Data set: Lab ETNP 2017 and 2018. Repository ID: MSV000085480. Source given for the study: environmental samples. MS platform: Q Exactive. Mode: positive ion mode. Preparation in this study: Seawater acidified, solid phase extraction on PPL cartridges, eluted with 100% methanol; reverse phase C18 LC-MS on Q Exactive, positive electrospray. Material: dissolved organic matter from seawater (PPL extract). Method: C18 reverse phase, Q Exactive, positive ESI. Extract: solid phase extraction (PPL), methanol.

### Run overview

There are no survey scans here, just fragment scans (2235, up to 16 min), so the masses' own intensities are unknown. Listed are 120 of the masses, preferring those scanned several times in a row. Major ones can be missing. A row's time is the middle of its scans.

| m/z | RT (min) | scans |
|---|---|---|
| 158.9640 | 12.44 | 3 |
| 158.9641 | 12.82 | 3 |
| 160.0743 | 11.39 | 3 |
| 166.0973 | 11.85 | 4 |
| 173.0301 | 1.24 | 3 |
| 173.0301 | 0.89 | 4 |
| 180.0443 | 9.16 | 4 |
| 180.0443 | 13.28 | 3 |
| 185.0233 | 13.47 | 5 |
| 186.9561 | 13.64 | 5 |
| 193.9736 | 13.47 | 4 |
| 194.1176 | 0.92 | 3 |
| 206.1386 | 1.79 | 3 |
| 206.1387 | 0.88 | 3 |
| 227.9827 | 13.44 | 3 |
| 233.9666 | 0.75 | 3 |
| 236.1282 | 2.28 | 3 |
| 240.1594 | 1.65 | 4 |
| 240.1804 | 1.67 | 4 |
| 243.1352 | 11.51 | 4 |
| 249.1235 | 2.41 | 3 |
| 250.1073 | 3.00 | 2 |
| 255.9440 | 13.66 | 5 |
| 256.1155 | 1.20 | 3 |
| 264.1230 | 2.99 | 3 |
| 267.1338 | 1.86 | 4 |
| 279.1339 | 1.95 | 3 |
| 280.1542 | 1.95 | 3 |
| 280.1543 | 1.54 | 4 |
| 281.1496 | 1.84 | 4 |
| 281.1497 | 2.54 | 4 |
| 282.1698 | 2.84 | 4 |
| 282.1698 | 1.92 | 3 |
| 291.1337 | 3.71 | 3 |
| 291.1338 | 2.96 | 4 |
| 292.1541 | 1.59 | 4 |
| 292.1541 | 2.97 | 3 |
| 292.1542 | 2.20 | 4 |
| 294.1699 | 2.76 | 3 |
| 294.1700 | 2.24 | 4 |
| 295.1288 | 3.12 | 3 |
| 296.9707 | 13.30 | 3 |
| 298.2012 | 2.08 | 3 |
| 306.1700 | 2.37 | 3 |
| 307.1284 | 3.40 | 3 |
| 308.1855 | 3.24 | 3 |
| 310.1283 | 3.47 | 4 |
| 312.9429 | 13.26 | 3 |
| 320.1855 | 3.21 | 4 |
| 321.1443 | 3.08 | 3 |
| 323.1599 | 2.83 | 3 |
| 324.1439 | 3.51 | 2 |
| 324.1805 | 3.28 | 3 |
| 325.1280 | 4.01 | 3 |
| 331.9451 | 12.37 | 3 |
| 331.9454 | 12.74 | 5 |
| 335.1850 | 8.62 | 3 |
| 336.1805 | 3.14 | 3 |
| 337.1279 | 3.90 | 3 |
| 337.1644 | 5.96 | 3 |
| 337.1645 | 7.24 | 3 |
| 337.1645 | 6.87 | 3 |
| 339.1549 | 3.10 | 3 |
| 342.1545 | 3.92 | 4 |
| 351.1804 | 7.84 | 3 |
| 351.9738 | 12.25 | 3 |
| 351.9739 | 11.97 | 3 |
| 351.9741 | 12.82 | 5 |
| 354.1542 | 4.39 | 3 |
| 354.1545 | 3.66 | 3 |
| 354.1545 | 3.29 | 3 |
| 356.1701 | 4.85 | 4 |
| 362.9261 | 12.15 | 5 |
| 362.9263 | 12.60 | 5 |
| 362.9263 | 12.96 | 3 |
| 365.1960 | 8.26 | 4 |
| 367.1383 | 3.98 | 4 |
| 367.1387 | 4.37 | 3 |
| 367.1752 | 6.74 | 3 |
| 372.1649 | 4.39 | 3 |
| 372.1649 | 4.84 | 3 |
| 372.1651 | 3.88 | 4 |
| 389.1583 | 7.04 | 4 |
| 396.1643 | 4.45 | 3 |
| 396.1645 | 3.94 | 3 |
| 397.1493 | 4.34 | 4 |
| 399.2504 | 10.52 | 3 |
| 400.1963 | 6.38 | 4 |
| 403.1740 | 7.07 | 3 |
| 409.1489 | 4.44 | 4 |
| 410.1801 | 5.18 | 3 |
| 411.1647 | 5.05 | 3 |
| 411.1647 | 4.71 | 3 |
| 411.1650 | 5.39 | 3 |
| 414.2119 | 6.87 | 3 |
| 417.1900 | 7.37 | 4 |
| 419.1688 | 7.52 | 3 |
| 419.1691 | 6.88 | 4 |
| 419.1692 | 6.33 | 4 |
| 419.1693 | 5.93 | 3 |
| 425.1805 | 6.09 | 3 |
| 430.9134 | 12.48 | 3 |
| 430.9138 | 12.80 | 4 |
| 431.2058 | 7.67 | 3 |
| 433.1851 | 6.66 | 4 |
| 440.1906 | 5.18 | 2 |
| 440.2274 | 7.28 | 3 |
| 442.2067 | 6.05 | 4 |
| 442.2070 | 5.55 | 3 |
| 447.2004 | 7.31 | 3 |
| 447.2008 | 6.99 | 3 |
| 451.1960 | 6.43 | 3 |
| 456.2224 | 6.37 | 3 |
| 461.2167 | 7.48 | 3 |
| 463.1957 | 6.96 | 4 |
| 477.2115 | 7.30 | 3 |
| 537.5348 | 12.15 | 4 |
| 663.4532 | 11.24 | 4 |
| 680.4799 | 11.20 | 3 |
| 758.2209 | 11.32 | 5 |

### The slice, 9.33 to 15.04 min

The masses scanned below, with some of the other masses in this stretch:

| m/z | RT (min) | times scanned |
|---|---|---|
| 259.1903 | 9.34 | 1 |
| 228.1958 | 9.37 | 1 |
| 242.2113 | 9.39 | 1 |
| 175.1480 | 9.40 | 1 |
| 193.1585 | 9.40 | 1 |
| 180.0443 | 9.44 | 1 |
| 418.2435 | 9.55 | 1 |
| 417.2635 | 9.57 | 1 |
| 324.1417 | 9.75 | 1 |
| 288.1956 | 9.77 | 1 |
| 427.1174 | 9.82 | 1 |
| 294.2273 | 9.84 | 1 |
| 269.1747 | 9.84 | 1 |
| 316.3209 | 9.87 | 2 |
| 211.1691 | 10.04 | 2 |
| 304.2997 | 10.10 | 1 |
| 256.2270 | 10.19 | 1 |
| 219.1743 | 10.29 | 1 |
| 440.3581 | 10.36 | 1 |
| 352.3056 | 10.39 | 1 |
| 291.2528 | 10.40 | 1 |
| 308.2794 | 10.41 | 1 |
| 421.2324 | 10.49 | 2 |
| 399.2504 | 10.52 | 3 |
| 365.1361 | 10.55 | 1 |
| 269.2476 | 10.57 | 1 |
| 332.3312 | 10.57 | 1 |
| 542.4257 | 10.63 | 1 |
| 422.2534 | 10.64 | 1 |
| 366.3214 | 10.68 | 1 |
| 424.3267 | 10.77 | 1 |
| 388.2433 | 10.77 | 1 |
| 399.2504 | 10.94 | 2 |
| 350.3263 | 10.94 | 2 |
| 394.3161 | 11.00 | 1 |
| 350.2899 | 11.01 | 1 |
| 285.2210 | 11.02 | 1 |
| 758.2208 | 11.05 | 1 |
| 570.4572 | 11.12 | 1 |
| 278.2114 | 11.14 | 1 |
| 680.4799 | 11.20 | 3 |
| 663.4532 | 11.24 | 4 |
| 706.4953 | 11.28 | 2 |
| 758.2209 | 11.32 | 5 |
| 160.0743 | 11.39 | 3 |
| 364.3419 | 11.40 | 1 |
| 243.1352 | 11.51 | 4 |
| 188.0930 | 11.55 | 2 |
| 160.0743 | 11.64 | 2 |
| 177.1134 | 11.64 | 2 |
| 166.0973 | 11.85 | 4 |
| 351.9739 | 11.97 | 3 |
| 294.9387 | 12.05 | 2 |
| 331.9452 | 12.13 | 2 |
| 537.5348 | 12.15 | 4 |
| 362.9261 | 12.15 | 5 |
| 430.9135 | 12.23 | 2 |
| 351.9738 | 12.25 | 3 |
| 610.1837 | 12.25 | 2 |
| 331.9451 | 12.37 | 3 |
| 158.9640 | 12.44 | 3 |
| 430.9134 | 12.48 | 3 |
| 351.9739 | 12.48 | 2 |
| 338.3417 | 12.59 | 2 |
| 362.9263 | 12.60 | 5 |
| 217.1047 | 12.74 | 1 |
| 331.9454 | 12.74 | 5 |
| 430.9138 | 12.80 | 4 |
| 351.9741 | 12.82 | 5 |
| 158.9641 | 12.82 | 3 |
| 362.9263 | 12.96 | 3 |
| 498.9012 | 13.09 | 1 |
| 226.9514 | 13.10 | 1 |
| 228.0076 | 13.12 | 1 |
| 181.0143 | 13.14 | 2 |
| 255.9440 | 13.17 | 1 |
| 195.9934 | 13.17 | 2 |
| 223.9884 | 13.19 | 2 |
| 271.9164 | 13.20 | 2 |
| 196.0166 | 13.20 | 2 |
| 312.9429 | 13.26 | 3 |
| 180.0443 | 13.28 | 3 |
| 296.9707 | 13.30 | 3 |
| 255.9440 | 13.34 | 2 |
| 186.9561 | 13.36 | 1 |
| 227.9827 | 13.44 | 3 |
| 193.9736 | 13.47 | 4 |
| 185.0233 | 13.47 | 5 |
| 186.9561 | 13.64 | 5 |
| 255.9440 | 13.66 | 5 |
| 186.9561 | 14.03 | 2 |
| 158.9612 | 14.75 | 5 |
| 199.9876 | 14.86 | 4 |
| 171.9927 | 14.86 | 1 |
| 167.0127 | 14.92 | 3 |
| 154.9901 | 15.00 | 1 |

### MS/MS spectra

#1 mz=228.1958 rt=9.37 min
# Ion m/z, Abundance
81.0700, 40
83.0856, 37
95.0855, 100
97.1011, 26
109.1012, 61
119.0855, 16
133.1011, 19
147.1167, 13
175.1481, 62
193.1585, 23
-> The ion is C13H26NO2+. Likely class: Fatty Acyls.
Assigned peaks: m/z 81.0700 C6H9+; m/z 83.0856 C6H11+; m/z 95.0855 C7H11+; m/z 97.1011 C7H13+; m/z 109.1012 C8H13+; m/z 119.0855 C9H11+; m/z 133.1011 C10H13+; m/z 147.1167 C11H15+; m/z 175.1481 C13H19+; m/z 193.1585 C13H21O+

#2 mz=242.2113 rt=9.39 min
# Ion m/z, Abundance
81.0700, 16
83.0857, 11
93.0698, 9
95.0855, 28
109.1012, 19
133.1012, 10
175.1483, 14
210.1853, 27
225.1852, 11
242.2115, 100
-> The ion is C14H28NO2+.
Assigned peaks: m/z 81.0700 C6H9+; m/z 83.0857 C6H11+; m/z 93.0698 C7H9+; m/z 95.0855 C7H11+; m/z 109.1012 C8H13+; m/z 133.1012 C10H13+; m/z 175.1483 C13H19+; m/z 210.1853 C13H24NO+; m/z 225.1852 C14H25O2+; m/z 242.2115 precursor

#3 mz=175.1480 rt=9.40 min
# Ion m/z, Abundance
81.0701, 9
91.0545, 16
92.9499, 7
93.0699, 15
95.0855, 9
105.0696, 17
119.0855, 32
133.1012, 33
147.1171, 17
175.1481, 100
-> The ion is C13H19+. May be an in-source fragment.
Assigned peaks: m/z 81.0701 C6H9+; m/z 91.0545 C7H7+; m/z 93.0699 C7H9+; m/z 95.0855 C7H11+; m/z 105.0696 C8H9+; m/z 119.0855 C9H11+; m/z 133.1012 C10H13+; m/z 147.1171 C11H15+; m/z 175.1481 precursor

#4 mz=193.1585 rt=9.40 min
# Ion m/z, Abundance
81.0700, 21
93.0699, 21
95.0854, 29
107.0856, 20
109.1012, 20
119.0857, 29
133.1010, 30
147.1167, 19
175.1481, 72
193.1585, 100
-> The ion is C13H21O+. May be an in-source fragment.
Assigned peaks: m/z 81.0700 C6H9+; m/z 93.0699 C7H9+; m/z 95.0854 C7H11+; m/z 107.0856 C8H11+; m/z 109.1012 C8H13+; m/z 119.0857 C9H11+; m/z 133.1010 C10H13+; m/z 147.1167 C11H15+; m/z 175.1481 C13H19+; m/z 193.1585 precursor

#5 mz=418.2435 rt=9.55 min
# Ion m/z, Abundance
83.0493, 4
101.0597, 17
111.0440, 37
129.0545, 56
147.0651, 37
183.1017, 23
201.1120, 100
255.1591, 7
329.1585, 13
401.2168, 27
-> [M+NH4]+ of C20H32O8. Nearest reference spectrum (AA-BD)2 cylic, O=C1CCCCC(=O)OCCCCOC(=O)CCCCC(=O)OCCCCO1; the fit is partial, so an isomer is as likely.
Assigned peaks: m/z 83.0493 C5H7O+; m/z 101.0597 C5H9O2+; m/z 111.0440 C6H7O2+; m/z 129.0545 C6H9O3+; m/z 147.0651 C6H11O4+; m/z 183.1017 C10H15O3+; m/z 201.1120 C10H17O4+; m/z 255.1591 C14H23O4+; m/z 401.2168 C20H33O8+

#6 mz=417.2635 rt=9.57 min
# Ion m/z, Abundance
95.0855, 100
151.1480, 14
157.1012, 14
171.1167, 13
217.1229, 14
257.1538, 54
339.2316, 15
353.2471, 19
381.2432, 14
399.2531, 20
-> The ion is C25H37O5+.
Assigned peaks: m/z 95.0855 C7H11+; m/z 151.1480 C11H19+; m/z 157.1012 C12H13+; m/z 171.1167 C13H15+; m/z 217.1229 C14H17O2+; m/z 257.1538 C17H21O2+; m/z 339.2316 C23H31O2+; m/z 353.2471 C24H33O2+; m/z 381.2432 C25H33O3+; m/z 399.2531 C25H35O4+

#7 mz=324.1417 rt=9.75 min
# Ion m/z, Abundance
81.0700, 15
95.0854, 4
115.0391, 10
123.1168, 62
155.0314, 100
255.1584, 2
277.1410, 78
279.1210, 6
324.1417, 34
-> Ion C14H23NNaO6+, likely [M+Na]+ of C14H23NO6; structure open. Likely class: Fatty Acyls.
Assigned peaks: m/z 81.0700 C6H9+; m/z 115.0391 C5H7O3+; m/z 123.1168 C9H15+; m/z 155.0314 C5H8NaO4+; m/z 279.1210 C13H20NaO5+; m/z 324.1417 precursor

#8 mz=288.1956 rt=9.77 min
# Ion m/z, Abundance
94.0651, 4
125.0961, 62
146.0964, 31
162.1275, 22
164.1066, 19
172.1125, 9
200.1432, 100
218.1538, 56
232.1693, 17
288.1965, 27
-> The ion is C18H26NO2+.
Assigned peaks: m/z 94.0651 C6H8N+; m/z 125.0961 C8H13O+; m/z 146.0964 C10H12N+; m/z 162.1275 C11H16N+; m/z 164.1066 C10H14NO+; m/z 172.1125 C12H14N+; m/z 200.1432 C14H18N+; m/z 218.1538 C14H20NO+; m/z 232.1693 C15H22NO+; m/z 288.1965 precursor

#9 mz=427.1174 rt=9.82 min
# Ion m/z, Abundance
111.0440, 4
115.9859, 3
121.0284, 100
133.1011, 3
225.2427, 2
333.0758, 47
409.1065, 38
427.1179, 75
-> Tentative composition C26H19O6+.
Assigned peaks: m/z 121.0284 C7H5O2+; m/z 333.0758 C20H13O5+; m/z 409.1065 C26H17O5+; m/z 427.1179 precursor

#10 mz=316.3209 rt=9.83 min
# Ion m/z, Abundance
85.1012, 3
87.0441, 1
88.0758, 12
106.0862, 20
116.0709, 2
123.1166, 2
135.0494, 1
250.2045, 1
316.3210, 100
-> The ion is C19H42NO2+.
Assigned peaks: m/z 85.1012 C6H13+; m/z 87.0441 C4H7O2+; m/z 123.1166 C9H15+; m/z 316.3210 precursor

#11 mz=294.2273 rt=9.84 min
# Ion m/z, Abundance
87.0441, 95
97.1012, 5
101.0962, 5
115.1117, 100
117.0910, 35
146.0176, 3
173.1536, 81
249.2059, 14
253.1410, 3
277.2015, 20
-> Ion C14H32NO5+, likely [M+NH4]+ of C14H28O5; structure open.
Assigned peaks: m/z 87.0441 C4H7O2+; m/z 97.1012 C7H13+; m/z 101.0962 C6H13O+; m/z 115.1117 C7H15O+; m/z 117.0910 C6H13O2+; m/z 173.1536 C10H21O2+; m/z 249.2059 C13H29O4+; m/z 277.2015 C14H29O5+
Possible structures for C14H28O5 [M+NH4]+ (probability): 2-[2-(2-butoxypropoxy)propoxy]propyl formate, CCCCOC(C)COC(C)COC(C)COC=O: 9%; CCCCOCC(C)OCC(C)OCC(C)OC=O (in silico): 7%; CCCCOCCCOCCCOCCCOC=O (in silico): 3%; 2-[2-(2-butan-2-yloxypropoxy)propoxy]propyl formate, CCC(C)OC(C)COC(C)COC(C)COC=O: 3%; none of these: 78%

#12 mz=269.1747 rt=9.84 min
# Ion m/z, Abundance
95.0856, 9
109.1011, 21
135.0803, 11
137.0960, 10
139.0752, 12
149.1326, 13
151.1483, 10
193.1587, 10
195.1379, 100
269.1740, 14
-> Ion C15H25O4+, likely [M+H]+ of C15H24O4; structure open.
Assigned peaks: m/z 95.0856 C7H11+; m/z 109.1011 C8H13+; m/z 135.0803 C9H11O+; m/z 137.0960 C9H13O+; m/z 139.0752 C8H11O2+; m/z 149.1326 C11H17+; m/z 151.1483 C11H19+; m/z 193.1587 C13H21O+; m/z 195.1379 C12H19O2+; m/z 269.1740 precursor

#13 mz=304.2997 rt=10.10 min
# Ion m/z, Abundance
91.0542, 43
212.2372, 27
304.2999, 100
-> The ion is C21H38N+.
Assigned peaks: m/z 91.0542 C7H7+; m/z 212.2372 C14H30N+; m/z 304.2999 precursor

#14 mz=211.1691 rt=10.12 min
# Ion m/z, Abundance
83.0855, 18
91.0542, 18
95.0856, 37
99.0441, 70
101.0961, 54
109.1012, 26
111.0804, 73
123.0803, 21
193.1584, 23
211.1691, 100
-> Ion C13H23O2+, likely [M+H]+ of C13H22O2; structure open.
Assigned peaks: m/z 83.0855 C6H11+; m/z 91.0542 C7H7+; m/z 95.0856 C7H11+; m/z 99.0441 C5H7O2+; m/z 101.0961 C6H13O+; m/z 109.1012 C8H13+; m/z 111.0804 C7H11O+; m/z 123.0803 C8H11O+; m/z 193.1584 C13H21O+; m/z 211.1691 precursor

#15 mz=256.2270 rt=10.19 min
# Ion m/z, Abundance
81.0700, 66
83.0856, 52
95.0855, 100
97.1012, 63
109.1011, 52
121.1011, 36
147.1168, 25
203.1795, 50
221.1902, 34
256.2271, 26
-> The ion is C15H30NO2+.
Assigned peaks: m/z 81.0700 C6H9+; m/z 83.0856 C6H11+; m/z 95.0855 C7H11+; m/z 97.1012 C7H13+; m/z 109.1011 C8H13+; m/z 121.1011 C9H13+; m/z 203.1795 C15H23+; m/z 221.1902 C15H25O+; m/z 256.2271 precursor

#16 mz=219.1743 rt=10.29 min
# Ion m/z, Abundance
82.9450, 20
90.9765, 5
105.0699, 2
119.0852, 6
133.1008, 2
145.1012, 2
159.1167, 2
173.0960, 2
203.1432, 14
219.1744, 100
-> The ion is C15H23O+.
Assigned peaks: m/z 105.0699 C8H9+; m/z 119.0852 C9H11+; m/z 133.1008 C10H13+; m/z 145.1012 C11H13+; m/z 159.1167 C12H15+; m/z 203.1432 C14H19O+; m/z 219.1744 precursor

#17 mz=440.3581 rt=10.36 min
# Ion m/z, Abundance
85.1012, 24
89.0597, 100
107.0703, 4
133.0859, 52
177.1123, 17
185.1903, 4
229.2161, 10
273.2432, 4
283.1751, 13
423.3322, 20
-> Ion C22H50NO7+, likely [M+NH4]+ of C22H46O7; structure open. Likely class: Organooxygen compounds.
Assigned peaks: m/z 85.1012 C6H13+; m/z 89.0597 C4H9O2+; m/z 107.0703 C4H11O3+; m/z 133.0859 C6H13O3+; m/z 177.1123 C8H17O4+; m/z 185.1903 C12H25O+; m/z 229.2161 C14H29O2+; m/z 283.1751 C12H27O7+; m/z 423.3322 C22H47O7+
Possible structures for C22H46O7 [M+NH4]+ (probability): CCCCCCCCCCOCCOCCOCCOCCOCCOCCO: 45%; CC(C)CCCCCCCOCCOCCOCCOCCOCCOCCO: 6%; none of these: 49%

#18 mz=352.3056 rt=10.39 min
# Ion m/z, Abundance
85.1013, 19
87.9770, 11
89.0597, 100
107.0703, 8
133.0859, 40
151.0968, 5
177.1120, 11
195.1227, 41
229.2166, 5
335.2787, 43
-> Ion C18H42NO5+, likely [M+NH4]+ of C18H38O5; structure open. Likely class: Organooxygen compounds.
Assigned peaks: m/z 85.1013 C6H13+; m/z 107.0703 C4H11O3+; m/z 151.0968 C6H15O4+; m/z 195.1227 C8H19O5+; m/z 335.2787 C18H39O5+
Possible structures for C18H38O5 [M+NH4]+ (probability): 2-[2-[2-(2-decoxyethoxy)ethoxy]ethoxy]ethanol, CCCCCCCCCCOCCOCCOCCOCCO: 37%; 2-[2-[2-[2-(8-methylnonoxy)ethoxy]ethoxy]ethoxy]ethanol, CC(C)CCCCCCCOCCOCCOCCOCCO: 5%; none of these: 58%

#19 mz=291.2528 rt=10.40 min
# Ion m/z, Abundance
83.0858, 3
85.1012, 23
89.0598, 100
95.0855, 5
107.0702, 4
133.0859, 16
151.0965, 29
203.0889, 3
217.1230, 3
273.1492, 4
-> The ion is C16H35O4+. Likely class: Organooxygen compounds.
Assigned peaks: m/z 85.1012 C6H13+; m/z 95.0855 C7H11+; m/z 107.0702 C4H11O3+; m/z 151.0965 C6H15O4+

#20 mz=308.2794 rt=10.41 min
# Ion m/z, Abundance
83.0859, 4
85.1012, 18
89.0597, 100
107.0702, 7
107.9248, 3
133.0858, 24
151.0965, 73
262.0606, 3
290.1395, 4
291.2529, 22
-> [M+NH4]+ of C16H34O4; a weak lead is 2-[2-(2-decoxyethoxy)ethoxy]ethanol, CCCCCCCCCCOCCOCCOCCO or something close to it. Likely class: Organooxygen compounds.
Assigned peaks: m/z 85.1012 C6H13+; m/z 107.0702 C4H11O3+; m/z 151.0965 C6H15O4+; m/z 291.2529 C16H35O4+

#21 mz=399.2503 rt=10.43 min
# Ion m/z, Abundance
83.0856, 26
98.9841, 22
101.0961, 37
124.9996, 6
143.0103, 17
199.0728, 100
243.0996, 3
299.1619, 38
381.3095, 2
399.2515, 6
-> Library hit: Tri(butoxyethyl)phosphate; C18H39O7P; [M+H]+; CCCCOCCOP(=O)(OCCOCCCC)OCCOCCCC. Isomers are not excluded.
Assigned peaks: m/z 83.0856 C6H11+; m/z 98.9841 H4O4P+; m/z 101.0961 C6H13O+ (*CCOCCCC); m/z 124.9996 C2H6O4P+; m/z 143.0103 C2H8O5P+; m/z 199.0728 C6H16O5P+; m/z 243.0996 C8H20O6P+; m/z 299.1619 C12H28O6P+ (*OP(=O)(OCCOCCCC)OCCOCCCC); m/z 399.2515 precursor

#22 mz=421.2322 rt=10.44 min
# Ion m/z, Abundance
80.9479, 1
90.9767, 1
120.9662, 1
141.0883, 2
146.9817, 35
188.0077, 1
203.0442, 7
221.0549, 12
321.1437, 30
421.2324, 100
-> Comes out with scan 21, and the two masses fit one molecule, C18H39O7P, as [M+H]+ there and [M+Na]+ here. So this ion is probably C18H39NaO7P+.
Assigned peaks: m/z 141.0883 C6H14NaO2+; m/z 146.9817 C2H5NaO4P+; m/z 203.0442 C6H13NaO4P+; m/z 221.0549 C6H15NaO5P+; m/z 321.1437 C12H27NaO6P+; m/z 421.2324 precursor
Possible structures for C18H39O7P [M+Na]+ (probability): Tri(butoxyethyl)phosphate, CCCCOCCOP(=O)(OCCOCCCC)OCCOCCCC: 17%; none of these: 83%

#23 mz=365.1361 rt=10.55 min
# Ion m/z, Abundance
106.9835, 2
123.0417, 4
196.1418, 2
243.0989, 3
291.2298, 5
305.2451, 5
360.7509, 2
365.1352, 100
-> Tentative composition C20H22NaO5+. This scan alone may not settle the call.

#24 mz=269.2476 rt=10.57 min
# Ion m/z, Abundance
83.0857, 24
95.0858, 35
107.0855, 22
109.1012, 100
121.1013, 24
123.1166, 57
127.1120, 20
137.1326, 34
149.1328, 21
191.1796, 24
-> Ion C17H33O2+, likely [M+H]+ of C17H32O2; structure open.
Assigned peaks: m/z 83.0857 C6H11+; m/z 95.0858 C7H11+; m/z 107.0855 C8H11+; m/z 109.1012 C8H13+; m/z 121.1013 C9H13+; m/z 123.1166 C9H15+; m/z 127.1120 C8H15O+; m/z 137.1326 C10H17+; m/z 191.1796 C14H23+

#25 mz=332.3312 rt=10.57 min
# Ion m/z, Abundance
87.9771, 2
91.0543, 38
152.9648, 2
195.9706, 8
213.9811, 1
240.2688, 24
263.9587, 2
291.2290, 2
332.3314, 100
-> Benzyl-dimethyl-tetradecylammonium, CCCCCCCCCCCCCC[N+](C)(C)Cc1ccccc1 or a close isomer (C23H42N, [M]+). Likely class: Benzene and substituted derivatives.
Assigned peaks: m/z 91.0543 C7H7+; m/z 240.2688 C16H34N+; m/z 332.3314 precursor

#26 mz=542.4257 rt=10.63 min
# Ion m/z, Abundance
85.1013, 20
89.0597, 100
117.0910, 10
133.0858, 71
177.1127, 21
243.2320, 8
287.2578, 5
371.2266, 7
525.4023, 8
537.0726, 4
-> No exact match. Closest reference: Polidocanol, CCCCCCCCCCCCOCCOCCOCCOCCOCCOCCOCCOCCOCCO ([M+NH4]+ 600.4681), shifted by -58.0419 (-C3H6O). 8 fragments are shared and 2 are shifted. Likely C27H56O9, observed as [M+NH4]+. Treat the relationship as a lead only.
Assigned peaks: m/z 85.1013 C6H13+; m/z 89.0597 C4H9O2+; m/z 117.0910 C6H13O2+; m/z 133.0858 C6H13O3+; m/z 177.1127 C8H17O4+; m/z 243.2320 C15H31O2+; m/z 371.2266 C16H35O9+

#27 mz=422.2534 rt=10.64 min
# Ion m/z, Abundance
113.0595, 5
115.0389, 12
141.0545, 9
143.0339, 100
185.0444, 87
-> Tentative composition C23H36NO6+. Another ion of the same compound would help confirm this.
Assigned peaks: m/z 113.0595 C6H9O2+; m/z 115.0389 C5H7O3+; m/z 141.0545 C7H9O3+; m/z 143.0339 C6H7O4+; m/z 185.0444 C8H9O5+

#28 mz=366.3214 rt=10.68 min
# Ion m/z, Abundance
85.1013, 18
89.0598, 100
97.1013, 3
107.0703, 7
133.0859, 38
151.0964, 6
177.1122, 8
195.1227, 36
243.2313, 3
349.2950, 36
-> Ion C19H44NO5+, likely [M+NH4]+ of C19H40O5; structure open. Likely class: Organooxygen compounds.
Assigned peaks: m/z 85.1013 C6H13+; m/z 107.0703 C4H11O3+; m/z 151.0964 C6H15O4+; m/z 195.1227 C8H19O5+; m/z 349.2950 C19H41O5+
Possible structures for C19H40O5 [M+NH4]+ (probability): 2-[2-[2-(2-undecoxyethoxy)ethoxy]ethoxy]ethanol, CCCCCCCCCCCOCCOCCOCCOCCO: 49%; none of these: 51%

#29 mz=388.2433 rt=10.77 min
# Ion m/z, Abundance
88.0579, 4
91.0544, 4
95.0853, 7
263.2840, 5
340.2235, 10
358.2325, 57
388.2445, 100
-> Losses from the precursor: CH2O to 358.2325. Small ions: 95.0853 C7H11+, 91.0544 C7H7+.

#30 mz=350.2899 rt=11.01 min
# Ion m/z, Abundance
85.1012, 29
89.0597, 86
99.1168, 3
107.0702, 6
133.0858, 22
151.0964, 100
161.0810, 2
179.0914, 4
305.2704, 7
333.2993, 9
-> Tentative composition C18H40NO5+.
Assigned peaks: m/z 85.1012 C6H13+; m/z 107.0702 C4H11O3+; m/z 151.0964 C6H15O4+; m/z 179.0914 C7H15O5+

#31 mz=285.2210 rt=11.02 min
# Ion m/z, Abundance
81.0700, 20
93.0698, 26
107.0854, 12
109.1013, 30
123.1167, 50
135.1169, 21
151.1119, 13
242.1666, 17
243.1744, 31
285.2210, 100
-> The ion is C20H29O+.
Assigned peaks: m/z 81.0700 C6H9+; m/z 93.0698 C7H9+; m/z 107.0854 C8H11+; m/z 109.1013 C8H13+; m/z 123.1167 C9H15+; m/z 135.1169 C10H15+; m/z 151.1119 C10H15O+; m/z 242.1666 C17H22O+•; m/z 243.1744 C17H23O+; m/z 285.2210 precursor

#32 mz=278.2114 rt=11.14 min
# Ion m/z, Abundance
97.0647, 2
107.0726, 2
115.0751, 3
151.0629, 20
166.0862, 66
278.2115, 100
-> C17H27NO2, seen as [M+H]+; assigned to 2-Ethylhexyl 4-(dimethylamino)benzoate, CCCCC(CC)COC(=O)c1ccc(N(C)C)cc1. Likely class: Benzene and substituted derivatives.
Assigned peaks: m/z 151.0629 C8H9NO2+•; m/z 166.0862 C9H12NO2+ (*OC(=O)c1ccc(N(C)C)cc1); m/z 278.2115 precursor
Possible structures for C17H27NO2 [M+H]+ (probability): 2-Ethylhexyl 4-(dimethylamino)benzoate, CCCCC(CC)COC(=O)c1ccc(N(C)C)cc1: 92%; none of these: 8%

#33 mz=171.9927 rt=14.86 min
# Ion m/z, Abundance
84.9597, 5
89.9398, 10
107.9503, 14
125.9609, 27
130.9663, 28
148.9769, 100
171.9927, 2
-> Reads as inorganic or metal-containing ion.

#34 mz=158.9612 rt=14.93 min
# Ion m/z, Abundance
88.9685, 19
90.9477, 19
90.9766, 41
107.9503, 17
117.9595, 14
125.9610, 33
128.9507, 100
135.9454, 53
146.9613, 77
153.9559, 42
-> Reads as inorganic or metal-containing ion.

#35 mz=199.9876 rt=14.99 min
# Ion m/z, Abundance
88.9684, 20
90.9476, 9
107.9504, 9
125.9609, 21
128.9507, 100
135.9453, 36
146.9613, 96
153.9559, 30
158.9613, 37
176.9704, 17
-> Reads as inorganic or metal-containing ion.

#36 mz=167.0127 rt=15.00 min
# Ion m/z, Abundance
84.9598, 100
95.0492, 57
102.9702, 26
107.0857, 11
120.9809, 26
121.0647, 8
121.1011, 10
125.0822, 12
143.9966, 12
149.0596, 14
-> Reads as inorganic or metal-containing ion. This scan alone may not settle the call.

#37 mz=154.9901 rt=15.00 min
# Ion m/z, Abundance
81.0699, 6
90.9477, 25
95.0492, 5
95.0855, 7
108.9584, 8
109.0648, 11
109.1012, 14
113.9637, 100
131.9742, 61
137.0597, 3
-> Reads as iron adduct ion (FeC4H7N2O+).

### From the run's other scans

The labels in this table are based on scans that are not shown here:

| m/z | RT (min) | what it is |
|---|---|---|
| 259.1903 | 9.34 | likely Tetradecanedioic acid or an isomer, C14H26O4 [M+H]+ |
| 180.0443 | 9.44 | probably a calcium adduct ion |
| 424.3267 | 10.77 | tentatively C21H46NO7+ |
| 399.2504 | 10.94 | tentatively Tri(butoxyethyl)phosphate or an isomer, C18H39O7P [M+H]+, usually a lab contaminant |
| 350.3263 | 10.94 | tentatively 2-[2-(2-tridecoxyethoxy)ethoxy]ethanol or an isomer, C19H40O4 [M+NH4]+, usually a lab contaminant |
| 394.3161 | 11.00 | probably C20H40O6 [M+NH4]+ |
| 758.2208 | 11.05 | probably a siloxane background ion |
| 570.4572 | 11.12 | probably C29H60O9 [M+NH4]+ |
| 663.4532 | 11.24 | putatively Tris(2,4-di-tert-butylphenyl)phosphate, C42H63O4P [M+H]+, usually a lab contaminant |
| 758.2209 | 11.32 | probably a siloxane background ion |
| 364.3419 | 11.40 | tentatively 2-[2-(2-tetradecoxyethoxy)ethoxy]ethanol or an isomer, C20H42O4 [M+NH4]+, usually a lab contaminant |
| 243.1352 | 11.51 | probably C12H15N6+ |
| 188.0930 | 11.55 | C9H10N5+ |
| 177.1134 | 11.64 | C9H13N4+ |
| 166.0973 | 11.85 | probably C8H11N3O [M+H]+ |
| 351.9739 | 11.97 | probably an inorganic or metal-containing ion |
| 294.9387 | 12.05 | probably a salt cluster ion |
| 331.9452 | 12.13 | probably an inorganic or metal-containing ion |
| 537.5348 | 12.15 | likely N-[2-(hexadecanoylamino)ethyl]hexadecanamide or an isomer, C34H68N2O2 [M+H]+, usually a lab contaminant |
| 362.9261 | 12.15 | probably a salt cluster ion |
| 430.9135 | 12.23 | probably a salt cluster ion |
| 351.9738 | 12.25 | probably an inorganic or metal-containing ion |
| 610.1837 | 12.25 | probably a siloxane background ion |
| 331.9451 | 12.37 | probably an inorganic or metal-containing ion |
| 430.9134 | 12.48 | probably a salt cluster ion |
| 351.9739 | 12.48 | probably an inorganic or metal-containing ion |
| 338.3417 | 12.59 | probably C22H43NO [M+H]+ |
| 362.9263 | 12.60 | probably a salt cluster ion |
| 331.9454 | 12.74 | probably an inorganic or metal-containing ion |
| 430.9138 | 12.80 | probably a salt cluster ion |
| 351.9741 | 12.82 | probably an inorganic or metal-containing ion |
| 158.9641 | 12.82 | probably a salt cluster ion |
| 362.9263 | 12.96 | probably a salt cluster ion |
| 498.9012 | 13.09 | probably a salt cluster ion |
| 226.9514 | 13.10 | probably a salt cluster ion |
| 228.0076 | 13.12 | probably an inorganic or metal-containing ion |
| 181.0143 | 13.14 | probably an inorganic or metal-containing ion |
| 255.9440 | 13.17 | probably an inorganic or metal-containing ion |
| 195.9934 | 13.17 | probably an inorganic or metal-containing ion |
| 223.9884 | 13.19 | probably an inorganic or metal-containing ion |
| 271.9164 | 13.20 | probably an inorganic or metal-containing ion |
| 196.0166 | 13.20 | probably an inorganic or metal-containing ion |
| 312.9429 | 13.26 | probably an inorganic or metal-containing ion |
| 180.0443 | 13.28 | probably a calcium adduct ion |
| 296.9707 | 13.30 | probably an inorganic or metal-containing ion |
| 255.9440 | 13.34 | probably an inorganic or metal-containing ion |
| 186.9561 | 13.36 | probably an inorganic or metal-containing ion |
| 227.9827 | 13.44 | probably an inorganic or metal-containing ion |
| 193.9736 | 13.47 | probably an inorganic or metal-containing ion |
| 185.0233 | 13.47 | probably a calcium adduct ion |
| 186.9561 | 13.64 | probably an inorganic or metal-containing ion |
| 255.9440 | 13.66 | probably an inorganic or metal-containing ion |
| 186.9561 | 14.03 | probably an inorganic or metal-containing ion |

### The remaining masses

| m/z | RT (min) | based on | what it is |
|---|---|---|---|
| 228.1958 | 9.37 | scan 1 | C13H26NO2+ |
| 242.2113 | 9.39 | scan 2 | C14H28NO2+ |
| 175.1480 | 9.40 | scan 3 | C13H19+ |
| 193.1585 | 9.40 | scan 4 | C13H21O+ |
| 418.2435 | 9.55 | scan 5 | tentatively (AA-BD)2 cylic or an isomer, C20H32O8 [M+NH4]+, usually a lab contaminant |
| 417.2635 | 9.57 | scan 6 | C25H37O5+ |
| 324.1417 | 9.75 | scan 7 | probably C14H23NO6 [M+Na]+ |
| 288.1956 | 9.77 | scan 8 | C18H26NO2+ |
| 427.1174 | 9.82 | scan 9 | tentatively C26H19O6+ |
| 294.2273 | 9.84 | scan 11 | probably C14H28O5 [M+NH4]+ |
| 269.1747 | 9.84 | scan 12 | probably C15H24O4 [M+H]+ |
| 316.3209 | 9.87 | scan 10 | C19H42NO2+ |
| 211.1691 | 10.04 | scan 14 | probably C13H22O2 [M+H]+ |
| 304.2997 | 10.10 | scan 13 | C21H38N+ |
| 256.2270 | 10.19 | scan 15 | C15H30NO2+ |
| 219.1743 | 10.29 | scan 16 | C15H23O+ |
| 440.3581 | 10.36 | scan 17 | probably C22H46O7 [M+NH4]+, in a PEG-type series, so probably a contaminant |
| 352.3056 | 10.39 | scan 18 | probably C18H38O5 [M+NH4]+, in a PEG-type series, so probably a contaminant |
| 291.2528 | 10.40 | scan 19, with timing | probably [M+H]+ of the molecule that gives 308.2794 (tentatively 2-[2-(2-decoxyethoxy)ethoxy]ethanol or an isomer), usually a lab contaminant |
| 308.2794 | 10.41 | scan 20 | tentatively 2-[2-(2-decoxyethoxy)ethoxy]ethanol or an isomer, C16H34O4 [M+NH4]+, usually a lab contaminant |
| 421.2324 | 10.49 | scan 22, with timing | probably [M+Na]+ of the molecule that gives 399.2504 (putatively Tri(butoxyethyl)phosphate), usually a lab contaminant |
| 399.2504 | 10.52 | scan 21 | putatively Tri(butoxyethyl)phosphate, C18H39O7P [M+H]+, usually a lab contaminant |
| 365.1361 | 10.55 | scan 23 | tentatively C20H22NaO5+ |
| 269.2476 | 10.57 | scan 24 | probably C17H32O2 [M+H]+ |
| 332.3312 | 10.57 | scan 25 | Benzyl-dimethyl-tetradecylammonium or an isomer, C23H42N [M]+, usually a lab contaminant |
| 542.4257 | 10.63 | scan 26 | probably C27H56O9 [M+NH4]+ |
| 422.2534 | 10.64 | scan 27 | tentatively C23H36NO6+ |
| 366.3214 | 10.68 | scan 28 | probably C19H40O5 [M+NH4]+ |
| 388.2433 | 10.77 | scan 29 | unassigned |
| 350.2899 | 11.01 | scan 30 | tentatively C18H40NO5+ |
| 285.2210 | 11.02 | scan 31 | C20H29O+ |
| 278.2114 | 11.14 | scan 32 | 2-Ethylhexyl 4-(dimethylamino)benzoate, C17H27NO2 [M+H]+ |
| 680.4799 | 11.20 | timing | probably [M+NH4]+ of the molecule that gives 663.4532 (putatively Tris(2,4-di-tert-butylphenyl)phosphate), usually a lab contaminant |
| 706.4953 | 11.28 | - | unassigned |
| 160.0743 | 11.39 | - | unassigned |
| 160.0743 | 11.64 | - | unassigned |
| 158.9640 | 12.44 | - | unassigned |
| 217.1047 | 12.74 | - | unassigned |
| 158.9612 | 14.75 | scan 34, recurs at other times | probably an inorganic or metal-containing ion (perhaps background, or a peak's tail) |
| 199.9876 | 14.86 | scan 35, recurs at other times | probably an inorganic or metal-containing ion (perhaps background, or a peak's tail) |
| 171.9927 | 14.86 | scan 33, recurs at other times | probably an inorganic or metal-containing ion (perhaps background, or a peak's tail) |
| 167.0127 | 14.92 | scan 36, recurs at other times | probably an inorganic or metal-containing ion (perhaps background, or a peak's tail) |
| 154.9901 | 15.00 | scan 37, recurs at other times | probably an iron adduct ion (perhaps background, or a peak's tail) |

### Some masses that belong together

- At 10.41 min, 2 masses probably come from one molecule, tentatively 2-[2-(2-decoxyethoxy)ethoxy]ethanol or an isomer (C16H34O4), usually a lab contaminant: 308.2794 [M+NH4]+ and 291.2528 [M+H]+.
- At 10.52 min, 2 masses probably come from one molecule, putatively Tri(butoxyethyl)phosphate (C18H39O7P), usually a lab contaminant: 399.2504 [M+H]+ and 421.2324 [M+Na]+.
- At 11.24 min, 2 masses probably come from one molecule, putatively Tris(2,4-di-tert-butylphenyl)phosphate (C42H63O4P), usually a lab contaminant: 663.4532 [M+H]+ and 680.4799 [M+NH4]+.